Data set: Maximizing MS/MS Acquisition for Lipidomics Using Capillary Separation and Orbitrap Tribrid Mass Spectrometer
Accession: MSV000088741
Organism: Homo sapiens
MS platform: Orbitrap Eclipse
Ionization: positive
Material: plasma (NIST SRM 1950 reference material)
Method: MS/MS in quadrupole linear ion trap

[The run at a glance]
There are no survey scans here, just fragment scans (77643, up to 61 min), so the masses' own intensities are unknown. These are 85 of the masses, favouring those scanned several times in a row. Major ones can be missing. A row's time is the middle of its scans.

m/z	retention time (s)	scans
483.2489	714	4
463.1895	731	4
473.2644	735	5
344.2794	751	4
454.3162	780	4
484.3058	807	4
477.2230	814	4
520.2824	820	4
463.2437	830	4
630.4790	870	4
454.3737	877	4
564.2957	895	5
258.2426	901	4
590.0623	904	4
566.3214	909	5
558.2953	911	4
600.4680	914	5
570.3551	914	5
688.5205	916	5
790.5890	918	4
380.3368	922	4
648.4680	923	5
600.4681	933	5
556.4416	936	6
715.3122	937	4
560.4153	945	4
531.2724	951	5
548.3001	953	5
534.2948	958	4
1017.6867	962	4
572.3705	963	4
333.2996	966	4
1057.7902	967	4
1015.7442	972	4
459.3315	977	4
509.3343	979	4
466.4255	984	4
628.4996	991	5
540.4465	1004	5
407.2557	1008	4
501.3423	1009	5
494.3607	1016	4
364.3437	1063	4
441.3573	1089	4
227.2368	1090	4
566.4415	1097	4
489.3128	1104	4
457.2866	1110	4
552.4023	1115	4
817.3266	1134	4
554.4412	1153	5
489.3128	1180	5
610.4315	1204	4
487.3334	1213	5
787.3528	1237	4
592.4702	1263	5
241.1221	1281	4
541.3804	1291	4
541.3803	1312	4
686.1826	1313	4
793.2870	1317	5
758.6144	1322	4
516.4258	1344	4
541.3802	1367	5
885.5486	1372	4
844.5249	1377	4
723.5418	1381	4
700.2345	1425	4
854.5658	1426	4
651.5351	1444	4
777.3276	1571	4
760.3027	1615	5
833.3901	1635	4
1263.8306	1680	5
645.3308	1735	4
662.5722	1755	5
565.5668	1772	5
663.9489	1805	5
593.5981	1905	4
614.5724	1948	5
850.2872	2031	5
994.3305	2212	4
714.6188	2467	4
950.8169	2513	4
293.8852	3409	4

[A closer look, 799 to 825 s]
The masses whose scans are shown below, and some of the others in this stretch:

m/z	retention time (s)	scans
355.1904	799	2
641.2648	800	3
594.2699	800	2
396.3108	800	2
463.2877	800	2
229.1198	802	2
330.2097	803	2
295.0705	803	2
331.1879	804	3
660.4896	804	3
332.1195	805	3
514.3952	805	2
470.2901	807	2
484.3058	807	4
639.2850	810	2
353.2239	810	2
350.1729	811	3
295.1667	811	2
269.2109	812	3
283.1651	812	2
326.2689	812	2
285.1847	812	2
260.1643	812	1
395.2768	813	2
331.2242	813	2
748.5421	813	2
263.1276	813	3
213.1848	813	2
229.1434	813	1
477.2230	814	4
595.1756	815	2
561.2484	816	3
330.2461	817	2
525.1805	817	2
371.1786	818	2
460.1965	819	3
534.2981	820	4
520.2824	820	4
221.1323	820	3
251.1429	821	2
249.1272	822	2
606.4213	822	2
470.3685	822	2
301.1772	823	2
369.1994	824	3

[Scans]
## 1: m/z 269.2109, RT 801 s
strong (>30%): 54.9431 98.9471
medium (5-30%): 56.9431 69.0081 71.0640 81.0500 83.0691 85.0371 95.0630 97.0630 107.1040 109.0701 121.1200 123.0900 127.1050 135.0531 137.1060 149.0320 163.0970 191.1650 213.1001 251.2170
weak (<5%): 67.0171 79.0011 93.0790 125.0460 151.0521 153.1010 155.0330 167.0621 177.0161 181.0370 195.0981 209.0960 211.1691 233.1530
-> Ion formula C16H29O3+; adduct and structure open. This scan alone may not settle the call. Much of the strong signal is not assigned to this ion.

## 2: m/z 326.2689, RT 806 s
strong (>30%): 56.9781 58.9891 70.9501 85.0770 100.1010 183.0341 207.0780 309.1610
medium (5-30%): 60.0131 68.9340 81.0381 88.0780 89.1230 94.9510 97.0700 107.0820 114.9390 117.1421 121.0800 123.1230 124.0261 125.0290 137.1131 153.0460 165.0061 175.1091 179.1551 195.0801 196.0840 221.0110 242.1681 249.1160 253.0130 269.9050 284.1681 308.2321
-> Best ion formula, uncertain: C19H36NO3+. Much of the strong signal is not assigned to this ion.

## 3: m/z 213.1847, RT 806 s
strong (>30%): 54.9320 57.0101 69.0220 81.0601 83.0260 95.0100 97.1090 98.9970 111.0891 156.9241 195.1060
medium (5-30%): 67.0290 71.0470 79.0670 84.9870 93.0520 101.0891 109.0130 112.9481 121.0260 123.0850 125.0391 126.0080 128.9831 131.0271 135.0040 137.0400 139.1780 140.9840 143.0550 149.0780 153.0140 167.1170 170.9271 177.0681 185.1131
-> Best ion formula, uncertain: C13H25O2+. Much of the strong signal is not assigned to this ion.

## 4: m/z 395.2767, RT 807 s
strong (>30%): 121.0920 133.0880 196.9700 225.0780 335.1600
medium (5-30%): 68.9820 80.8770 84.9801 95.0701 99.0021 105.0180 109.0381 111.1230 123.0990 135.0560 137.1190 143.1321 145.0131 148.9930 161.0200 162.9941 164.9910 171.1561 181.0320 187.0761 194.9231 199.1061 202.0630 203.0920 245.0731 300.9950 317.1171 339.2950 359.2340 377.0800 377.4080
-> Formula: undetermined. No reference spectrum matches.

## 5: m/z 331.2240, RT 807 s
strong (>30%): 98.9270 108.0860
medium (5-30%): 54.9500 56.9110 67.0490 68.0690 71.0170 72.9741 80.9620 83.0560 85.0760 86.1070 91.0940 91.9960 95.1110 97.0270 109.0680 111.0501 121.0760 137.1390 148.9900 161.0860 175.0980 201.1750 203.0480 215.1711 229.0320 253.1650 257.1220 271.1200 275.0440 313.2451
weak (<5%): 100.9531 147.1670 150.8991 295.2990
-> Formula: undetermined. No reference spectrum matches.

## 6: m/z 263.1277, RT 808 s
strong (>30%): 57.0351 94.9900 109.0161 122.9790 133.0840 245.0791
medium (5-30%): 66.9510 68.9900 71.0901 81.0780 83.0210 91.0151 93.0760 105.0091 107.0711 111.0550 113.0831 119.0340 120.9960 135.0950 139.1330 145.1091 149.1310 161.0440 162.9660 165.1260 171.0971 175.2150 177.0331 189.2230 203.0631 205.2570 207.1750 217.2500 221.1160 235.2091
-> Best ion formula, uncertain: C15H19O4+. Much of the strong signal is not assigned to this ion.

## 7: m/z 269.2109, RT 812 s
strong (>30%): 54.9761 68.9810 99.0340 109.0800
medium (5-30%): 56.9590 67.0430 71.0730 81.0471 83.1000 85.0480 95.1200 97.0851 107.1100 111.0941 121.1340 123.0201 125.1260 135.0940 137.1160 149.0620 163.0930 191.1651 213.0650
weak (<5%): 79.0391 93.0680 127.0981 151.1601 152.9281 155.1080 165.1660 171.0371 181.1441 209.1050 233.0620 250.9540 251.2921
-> Ion formula C16H29O3+; adduct and structure open. This scan alone may not settle the call. Much of the strong signal is not assigned to this ion.

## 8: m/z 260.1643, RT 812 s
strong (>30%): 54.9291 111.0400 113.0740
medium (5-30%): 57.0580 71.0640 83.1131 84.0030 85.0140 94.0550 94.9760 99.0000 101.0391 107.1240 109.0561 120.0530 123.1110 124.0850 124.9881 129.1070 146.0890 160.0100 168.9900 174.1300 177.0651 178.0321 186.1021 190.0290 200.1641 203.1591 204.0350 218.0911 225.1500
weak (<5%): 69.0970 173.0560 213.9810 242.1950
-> Best ion formula, uncertain: C16H22NO2+. Much of the strong signal is not assigned to this ion.

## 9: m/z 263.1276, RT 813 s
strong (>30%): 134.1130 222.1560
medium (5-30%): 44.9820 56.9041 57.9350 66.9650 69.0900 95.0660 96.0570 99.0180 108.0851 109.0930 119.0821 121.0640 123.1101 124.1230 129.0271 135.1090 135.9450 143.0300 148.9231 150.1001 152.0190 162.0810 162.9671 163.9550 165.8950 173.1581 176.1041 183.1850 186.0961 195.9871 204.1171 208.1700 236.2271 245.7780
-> Best ion formula, uncertain: C15H19O4+. Much of the strong signal is not assigned to this ion.

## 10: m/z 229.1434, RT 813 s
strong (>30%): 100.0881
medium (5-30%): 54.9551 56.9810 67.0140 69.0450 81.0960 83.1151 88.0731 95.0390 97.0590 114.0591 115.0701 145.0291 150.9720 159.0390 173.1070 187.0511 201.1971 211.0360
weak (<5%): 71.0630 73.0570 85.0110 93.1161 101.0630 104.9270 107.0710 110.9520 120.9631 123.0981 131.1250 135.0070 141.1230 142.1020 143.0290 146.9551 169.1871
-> Best ion formula, uncertain: C12H21O4+.

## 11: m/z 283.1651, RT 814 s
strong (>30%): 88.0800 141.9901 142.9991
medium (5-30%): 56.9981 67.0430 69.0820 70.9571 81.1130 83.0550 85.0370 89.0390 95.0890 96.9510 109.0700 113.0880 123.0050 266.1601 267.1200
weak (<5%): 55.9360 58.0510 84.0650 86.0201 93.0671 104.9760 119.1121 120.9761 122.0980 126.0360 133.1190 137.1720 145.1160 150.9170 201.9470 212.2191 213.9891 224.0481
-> Best ion formula, uncertain: C14H23N2O4+. This scan alone may not settle the call. Much of the strong signal is not assigned to this ion.

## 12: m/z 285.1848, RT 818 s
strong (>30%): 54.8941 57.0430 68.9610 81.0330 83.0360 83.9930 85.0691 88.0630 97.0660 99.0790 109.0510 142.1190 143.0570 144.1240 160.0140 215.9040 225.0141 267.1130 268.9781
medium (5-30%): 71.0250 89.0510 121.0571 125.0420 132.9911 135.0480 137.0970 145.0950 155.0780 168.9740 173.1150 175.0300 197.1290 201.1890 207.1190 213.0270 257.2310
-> Formula: undetermined. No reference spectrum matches.

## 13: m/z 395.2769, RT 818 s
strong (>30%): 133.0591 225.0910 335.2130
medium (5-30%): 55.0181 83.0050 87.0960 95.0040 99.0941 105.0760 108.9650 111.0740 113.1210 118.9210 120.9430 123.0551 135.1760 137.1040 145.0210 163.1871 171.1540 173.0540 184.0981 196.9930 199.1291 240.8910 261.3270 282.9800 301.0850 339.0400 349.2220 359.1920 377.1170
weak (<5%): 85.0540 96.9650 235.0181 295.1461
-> Formula: undetermined. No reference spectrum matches.

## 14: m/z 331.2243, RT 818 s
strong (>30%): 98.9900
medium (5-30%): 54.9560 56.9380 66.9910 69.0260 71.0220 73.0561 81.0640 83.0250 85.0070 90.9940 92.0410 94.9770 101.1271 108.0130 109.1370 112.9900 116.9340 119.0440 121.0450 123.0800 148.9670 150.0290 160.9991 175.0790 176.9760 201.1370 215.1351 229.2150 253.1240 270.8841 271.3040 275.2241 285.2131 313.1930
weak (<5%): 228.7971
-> Formula: undetermined. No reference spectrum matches.

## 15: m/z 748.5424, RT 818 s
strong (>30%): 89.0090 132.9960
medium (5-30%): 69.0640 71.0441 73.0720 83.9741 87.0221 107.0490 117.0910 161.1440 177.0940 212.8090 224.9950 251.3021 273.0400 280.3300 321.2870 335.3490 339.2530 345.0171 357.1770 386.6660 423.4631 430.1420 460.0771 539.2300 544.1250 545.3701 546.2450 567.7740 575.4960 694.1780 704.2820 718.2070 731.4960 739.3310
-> Formula: undetermined. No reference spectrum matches.

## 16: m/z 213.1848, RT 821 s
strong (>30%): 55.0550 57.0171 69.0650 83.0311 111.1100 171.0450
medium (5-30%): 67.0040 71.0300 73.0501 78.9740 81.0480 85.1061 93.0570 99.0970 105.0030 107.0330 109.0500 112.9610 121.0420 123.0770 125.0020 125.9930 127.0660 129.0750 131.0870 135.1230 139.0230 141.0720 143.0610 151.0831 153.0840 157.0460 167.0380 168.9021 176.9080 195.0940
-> Best ion formula, uncertain: C13H25O2+. Much of the strong signal is not assigned to this ion.

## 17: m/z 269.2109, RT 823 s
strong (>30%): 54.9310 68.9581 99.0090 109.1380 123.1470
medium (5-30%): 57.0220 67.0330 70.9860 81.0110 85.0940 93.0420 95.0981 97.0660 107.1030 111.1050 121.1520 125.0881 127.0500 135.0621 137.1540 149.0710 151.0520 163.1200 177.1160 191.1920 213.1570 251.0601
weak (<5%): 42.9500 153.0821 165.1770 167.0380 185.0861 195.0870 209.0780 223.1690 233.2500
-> Ion formula C16H29O3+; adduct and structure open. This scan alone may not settle the call. Much of the strong signal is not assigned to this ion.

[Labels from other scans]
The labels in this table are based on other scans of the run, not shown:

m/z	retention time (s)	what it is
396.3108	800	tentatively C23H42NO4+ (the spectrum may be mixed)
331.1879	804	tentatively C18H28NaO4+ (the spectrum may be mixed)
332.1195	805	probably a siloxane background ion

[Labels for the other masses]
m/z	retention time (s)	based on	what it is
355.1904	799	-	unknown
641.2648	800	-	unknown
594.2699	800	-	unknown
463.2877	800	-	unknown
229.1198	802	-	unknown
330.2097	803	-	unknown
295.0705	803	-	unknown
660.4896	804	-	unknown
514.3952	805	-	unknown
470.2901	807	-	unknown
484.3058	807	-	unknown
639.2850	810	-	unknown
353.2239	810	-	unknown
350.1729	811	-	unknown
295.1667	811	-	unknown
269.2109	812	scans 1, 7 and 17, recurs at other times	probably C16H29O3+ (the spectrum may be mixed) (perhaps background, or a peak's tail)
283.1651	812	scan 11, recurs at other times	tentatively C14H23N2O4+ (the spectrum may be mixed) (perhaps background, or a peak's tail)
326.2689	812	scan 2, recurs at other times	tentatively C19H36NO3+ (the spectrum may be mixed) (perhaps background, or a peak's tail)
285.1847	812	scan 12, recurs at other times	unknown (perhaps background, or a peak's tail)
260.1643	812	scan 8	tentatively C16H22NO2+ (the spectrum may be mixed)
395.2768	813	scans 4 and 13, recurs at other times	unknown (perhaps background, or a peak's tail)
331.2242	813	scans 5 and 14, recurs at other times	unknown (perhaps background, or a peak's tail)
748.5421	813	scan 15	unknown
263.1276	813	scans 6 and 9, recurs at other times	tentatively C15H19O4+ (the spectrum may be mixed) (perhaps background, or a peak's tail)
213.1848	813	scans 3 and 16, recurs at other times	tentatively C13H25O2+ (the spectrum may be mixed) (perhaps background, or a peak's tail)
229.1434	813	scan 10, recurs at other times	tentatively C12H21O4+ (perhaps background, or a peak's tail)
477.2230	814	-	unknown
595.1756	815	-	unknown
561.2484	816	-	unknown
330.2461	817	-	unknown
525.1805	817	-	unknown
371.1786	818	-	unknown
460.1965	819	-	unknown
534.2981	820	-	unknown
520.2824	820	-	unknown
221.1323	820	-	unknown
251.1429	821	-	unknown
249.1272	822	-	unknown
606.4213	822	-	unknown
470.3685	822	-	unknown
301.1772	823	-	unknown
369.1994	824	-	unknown